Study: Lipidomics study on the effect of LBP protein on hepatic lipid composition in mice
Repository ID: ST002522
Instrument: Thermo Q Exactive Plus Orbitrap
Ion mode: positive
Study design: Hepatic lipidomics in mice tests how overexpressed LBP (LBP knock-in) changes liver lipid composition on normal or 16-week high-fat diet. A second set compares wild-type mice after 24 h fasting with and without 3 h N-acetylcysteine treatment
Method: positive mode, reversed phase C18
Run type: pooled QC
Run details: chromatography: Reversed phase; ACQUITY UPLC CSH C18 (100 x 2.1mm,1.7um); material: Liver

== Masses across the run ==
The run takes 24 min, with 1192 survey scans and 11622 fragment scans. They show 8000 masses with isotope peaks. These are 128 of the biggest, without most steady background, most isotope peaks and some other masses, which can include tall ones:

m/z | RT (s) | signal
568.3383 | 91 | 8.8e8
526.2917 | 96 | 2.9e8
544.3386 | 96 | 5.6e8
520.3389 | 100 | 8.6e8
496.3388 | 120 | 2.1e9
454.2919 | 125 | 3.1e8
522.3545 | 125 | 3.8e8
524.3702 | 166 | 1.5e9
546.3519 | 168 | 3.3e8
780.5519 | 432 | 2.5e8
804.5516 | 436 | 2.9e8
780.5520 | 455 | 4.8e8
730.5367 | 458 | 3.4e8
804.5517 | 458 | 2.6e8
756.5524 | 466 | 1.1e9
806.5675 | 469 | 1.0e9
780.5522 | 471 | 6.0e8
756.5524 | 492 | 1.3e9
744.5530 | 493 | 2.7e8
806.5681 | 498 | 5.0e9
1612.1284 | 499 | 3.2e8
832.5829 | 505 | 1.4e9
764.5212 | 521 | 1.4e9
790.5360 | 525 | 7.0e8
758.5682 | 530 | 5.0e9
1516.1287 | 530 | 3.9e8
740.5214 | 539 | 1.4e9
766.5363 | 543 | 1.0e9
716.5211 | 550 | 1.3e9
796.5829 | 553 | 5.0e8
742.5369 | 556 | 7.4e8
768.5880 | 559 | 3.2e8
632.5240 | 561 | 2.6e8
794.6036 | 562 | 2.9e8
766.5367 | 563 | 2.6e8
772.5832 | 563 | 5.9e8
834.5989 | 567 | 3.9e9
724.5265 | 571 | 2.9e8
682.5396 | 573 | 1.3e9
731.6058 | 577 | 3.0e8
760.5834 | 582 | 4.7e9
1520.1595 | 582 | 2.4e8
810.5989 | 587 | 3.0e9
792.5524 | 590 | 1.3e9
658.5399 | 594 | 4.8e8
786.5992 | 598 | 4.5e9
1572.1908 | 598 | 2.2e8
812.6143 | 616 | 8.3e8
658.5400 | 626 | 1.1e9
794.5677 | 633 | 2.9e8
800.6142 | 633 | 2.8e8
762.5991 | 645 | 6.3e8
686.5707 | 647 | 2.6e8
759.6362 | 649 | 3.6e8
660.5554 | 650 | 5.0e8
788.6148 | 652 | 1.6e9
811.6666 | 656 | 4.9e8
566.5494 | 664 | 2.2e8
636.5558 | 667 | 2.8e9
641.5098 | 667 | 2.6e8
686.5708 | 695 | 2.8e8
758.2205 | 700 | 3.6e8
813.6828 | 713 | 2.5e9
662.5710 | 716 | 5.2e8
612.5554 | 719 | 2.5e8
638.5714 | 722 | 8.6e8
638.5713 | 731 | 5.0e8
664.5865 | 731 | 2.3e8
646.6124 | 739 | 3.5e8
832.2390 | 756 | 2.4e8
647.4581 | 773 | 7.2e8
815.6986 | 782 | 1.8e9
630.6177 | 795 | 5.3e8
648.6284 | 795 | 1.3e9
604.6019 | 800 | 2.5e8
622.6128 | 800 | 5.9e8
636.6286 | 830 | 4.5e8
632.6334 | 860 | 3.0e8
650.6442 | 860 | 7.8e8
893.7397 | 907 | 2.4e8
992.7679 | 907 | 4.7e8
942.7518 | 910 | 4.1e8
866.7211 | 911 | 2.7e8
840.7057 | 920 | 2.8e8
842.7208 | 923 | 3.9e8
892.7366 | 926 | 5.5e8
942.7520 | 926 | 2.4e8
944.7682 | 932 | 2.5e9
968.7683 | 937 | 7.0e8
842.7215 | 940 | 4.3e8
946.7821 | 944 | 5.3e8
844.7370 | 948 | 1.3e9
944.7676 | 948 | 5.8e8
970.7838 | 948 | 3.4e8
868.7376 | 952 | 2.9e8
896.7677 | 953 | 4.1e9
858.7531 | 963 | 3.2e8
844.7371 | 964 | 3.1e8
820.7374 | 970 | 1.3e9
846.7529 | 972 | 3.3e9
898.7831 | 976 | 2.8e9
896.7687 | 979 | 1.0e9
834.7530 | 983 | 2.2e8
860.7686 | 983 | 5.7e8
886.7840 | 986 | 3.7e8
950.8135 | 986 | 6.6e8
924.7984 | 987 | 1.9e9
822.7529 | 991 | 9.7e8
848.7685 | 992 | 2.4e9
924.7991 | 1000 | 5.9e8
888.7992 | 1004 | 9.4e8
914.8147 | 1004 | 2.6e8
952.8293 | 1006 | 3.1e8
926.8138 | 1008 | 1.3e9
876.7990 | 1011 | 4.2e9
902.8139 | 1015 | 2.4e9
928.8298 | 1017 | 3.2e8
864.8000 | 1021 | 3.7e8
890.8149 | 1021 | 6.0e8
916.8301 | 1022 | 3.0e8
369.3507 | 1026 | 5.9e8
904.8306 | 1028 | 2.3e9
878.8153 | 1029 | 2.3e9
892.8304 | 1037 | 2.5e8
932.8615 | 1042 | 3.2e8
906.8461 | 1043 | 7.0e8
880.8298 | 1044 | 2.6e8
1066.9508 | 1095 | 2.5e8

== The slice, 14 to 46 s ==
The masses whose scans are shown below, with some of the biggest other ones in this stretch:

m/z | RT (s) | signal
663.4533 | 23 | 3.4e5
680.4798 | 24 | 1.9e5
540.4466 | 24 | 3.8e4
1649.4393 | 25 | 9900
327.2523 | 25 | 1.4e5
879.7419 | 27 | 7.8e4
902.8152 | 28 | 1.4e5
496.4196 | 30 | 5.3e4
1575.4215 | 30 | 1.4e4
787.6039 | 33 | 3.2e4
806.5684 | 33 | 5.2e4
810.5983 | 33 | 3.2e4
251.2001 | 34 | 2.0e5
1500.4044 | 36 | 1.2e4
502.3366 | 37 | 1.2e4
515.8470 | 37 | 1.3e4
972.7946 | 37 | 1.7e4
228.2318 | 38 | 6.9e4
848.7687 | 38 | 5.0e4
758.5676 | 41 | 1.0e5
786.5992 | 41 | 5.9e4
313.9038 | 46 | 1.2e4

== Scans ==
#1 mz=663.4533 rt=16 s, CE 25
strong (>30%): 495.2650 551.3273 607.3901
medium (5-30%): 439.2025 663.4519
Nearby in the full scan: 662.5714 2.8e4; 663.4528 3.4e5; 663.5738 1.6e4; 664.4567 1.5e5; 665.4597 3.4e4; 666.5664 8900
Putatively Tris(2,4-di-tert-butylphenyl)phosphate (C42H63O4P, [M+H]+): CC(C)(C)c1ccc(OP(=O)(Oc2ccc(C(C)(C)C)cc2C(C)(C)C)Oc2ccc(C(C)(C)C)cc2C(C)(C)C)c(C(C)(C)C)c1. (Organic acids and derivatives > Organic phosphoric acids and derivatives)

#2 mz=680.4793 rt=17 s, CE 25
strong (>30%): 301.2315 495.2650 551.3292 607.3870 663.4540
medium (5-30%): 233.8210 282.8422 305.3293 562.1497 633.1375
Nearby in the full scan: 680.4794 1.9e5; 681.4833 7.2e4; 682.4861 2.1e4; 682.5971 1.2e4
Composition C42H67NO4P+; not identified further. This ion alone may not settle the call. Confidence 0.97.

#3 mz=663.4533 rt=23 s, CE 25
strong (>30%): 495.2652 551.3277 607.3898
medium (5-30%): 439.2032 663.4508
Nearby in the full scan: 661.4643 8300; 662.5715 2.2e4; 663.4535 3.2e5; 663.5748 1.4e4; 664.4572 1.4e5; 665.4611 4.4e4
Putatively Tris(2,4-di-tert-butylphenyl)phosphate (C42H63O4P, [M+H]+): CC(C)(C)c1ccc(OP(=O)(Oc2ccc(C(C)(C)C)cc2C(C)(C)C)Oc2ccc(C(C)(C)C)cc2C(C)(C)C)c(C(C)(C)C)c1. Class: Organic acids and derivatives / Organic phosphoric acids and derivatives.

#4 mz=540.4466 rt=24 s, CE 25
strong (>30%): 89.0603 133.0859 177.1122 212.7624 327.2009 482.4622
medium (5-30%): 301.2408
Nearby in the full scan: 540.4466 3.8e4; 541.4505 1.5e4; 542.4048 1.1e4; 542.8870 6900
Tentatively CCCCCCCCCCCCCCOCCOCCOCCOCCOCCOCCOCCO or a related isomer (C28H58O8, [M+NH4]+). Confidence 0.51. Class: Organooxygen compounds.
Structure candidates for C28H58O8 [M+NH4]+, most likely first:
  CCCCCCCCCCCCCCOCCOCCOCCOCCOCCOCCOCCO, p=35%
  none of these, p=65%

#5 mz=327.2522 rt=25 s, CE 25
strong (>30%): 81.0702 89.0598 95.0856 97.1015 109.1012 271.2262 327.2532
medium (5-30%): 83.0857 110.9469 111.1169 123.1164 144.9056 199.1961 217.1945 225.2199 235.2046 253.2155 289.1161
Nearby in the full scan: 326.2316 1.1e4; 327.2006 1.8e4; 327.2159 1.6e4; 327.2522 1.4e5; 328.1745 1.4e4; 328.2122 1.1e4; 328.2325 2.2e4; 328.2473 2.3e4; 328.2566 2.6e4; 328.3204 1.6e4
Composition C19H35O4+; not identified further. Confidence 0.98.

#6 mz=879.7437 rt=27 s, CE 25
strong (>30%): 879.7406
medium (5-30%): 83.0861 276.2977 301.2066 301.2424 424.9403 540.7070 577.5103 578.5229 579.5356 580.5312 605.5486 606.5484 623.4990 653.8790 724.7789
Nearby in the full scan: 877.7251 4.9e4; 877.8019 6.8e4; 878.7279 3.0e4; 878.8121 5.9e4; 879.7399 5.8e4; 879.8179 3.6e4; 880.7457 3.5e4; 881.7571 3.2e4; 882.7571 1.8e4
Tentative composition C57H99O6+. A better scan would help confirm this.

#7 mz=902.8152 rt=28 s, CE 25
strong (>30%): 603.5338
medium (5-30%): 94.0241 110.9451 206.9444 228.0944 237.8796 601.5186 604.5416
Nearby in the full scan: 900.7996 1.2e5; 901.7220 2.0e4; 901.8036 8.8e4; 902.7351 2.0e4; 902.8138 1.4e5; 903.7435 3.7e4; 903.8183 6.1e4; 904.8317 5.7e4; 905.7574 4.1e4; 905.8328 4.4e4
[M+NH4]+ of TG 54:3, C57H104O6 (rule-based lipid annotation).

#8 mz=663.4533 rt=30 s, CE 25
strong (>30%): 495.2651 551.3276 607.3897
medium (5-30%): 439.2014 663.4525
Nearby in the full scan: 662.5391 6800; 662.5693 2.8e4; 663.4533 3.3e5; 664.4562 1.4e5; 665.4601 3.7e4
Putatively Tris(2,4-di-tert-butylphenyl)phosphate (C42H63O4P, [M+H]+): CC(C)(C)c1cc(C(C)(C)C)ccc1OP(=O)(Oc1ccc(C(C)(C)C)cc1C(C)(C)C)Oc1ccc(C(C)(C)C)cc1C(C)(C)C

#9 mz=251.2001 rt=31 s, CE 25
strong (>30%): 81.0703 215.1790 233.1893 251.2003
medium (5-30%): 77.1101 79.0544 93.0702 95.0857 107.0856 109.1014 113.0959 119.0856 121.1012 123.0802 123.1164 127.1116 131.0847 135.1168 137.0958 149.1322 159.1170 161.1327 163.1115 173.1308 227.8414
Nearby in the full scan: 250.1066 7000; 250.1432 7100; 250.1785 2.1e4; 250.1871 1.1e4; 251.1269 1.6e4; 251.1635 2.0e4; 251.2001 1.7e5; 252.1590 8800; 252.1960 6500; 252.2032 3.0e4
Composition C16H27O2+; not identified further. Confidence 1.00.
Structure candidates for C16H26O2 [M+H]+, most likely first:
  Sclareolide, CC1(C)CCCC2(C)C1CCC1(C)OC(=O)CC12, p=10%
  none of these, p=90%

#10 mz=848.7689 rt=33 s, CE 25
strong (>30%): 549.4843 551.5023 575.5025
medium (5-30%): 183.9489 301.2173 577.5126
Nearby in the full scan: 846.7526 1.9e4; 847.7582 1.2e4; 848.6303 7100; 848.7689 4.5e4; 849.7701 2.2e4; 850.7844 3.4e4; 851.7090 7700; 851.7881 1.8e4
triacylglycerol; TG 50:2; C53H98O6; [M+NH4]+. Sum composition; the individual chains are not resolved.

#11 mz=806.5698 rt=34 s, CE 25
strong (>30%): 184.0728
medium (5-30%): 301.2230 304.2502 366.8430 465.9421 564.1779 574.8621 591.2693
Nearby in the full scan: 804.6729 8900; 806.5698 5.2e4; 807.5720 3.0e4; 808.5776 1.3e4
PC 38:6, C46H80NO8P, [M+H]+; phosphatidylcholine by its class-specific fragments. Only the total of carbons and double bonds is known.

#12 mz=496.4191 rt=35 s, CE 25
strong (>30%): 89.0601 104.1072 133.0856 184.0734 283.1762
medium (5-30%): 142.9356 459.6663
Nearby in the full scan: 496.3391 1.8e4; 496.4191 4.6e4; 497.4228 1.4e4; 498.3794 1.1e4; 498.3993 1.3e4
Low-mass fragments fit 104.1072 C5H14NO+, 89.0601 C4H9O2+. Often a marker: 104.1072 (choline), 89.0601 (polyethylene glycol unit); isomers are possible.

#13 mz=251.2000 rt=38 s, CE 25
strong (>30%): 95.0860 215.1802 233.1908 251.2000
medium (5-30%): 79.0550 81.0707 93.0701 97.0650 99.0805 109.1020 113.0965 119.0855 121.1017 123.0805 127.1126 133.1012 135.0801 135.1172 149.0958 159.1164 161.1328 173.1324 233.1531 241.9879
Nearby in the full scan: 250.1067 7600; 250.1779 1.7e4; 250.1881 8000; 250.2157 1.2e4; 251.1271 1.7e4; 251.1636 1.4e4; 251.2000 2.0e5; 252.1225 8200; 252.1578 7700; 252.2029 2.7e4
Composition C16H27O2+; not identified further. Confidence 1.00.

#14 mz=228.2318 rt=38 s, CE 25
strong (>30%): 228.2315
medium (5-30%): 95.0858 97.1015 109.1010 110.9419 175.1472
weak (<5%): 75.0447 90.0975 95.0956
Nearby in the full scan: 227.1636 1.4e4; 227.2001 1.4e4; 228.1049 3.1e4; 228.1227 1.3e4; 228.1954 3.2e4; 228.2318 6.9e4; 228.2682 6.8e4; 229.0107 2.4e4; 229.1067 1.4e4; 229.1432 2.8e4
Composition C14H30NO+; not identified further. The spectrum may be mixed.

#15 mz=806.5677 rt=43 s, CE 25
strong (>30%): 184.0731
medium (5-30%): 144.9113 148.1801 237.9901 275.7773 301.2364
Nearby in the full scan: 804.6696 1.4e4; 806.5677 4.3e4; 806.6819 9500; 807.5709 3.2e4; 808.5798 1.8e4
Level 3: PC 38:6 | C46H80NO8P | [M+H]+.

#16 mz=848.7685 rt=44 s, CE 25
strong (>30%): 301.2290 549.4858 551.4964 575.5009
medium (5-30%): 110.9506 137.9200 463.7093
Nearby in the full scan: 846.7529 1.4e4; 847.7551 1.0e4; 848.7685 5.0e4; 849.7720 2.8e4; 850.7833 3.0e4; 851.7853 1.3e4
Composition C53H102NO6+; not identified further. Much of the strong signal is not assigned to this ion.

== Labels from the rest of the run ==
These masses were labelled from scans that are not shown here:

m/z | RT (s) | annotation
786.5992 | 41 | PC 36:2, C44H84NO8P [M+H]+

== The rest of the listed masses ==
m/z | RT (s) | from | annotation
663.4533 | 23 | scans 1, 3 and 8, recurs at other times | putatively Tris(2,4-di-tert-butylphenyl)phosphate, C42H63O4P [M+H]+, usually a lab contaminant (perhaps background, or a peak's tail)
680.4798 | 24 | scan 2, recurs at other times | probably C42H67NO4P+ (perhaps background, or a peak's tail)
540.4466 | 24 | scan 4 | tentatively CCCCCCCCCCCCCCOCCOCCOCCOCCOCCOCCOCCO or an isomer, C28H58O8 [M+NH4]+, usually a lab contaminant
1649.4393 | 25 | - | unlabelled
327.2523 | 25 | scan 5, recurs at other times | C19H35O4+ (perhaps background, or a peak's tail)
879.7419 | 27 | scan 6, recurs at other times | tentatively C57H99O6+ (perhaps background, or a peak's tail)
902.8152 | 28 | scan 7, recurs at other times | TG 54:3, C57H104O6 [M+NH4]+ (perhaps background, or a peak's tail)
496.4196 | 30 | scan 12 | unlabelled
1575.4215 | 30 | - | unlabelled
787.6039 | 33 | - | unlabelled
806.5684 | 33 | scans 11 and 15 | PC 38:6, C46H80NO8P [M+H]+
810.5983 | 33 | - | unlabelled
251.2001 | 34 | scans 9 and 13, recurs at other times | C16H27O2+ (perhaps background, or a peak's tail)
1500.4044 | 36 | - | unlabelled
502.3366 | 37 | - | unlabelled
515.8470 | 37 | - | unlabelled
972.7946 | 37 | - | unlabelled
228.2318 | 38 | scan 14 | probably C14H30NO+ (the spectrum may be mixed)
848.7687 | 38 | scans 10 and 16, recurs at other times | TG 50:2, C53H98O6 [M+NH4]+ (perhaps background, or a peak's tail)
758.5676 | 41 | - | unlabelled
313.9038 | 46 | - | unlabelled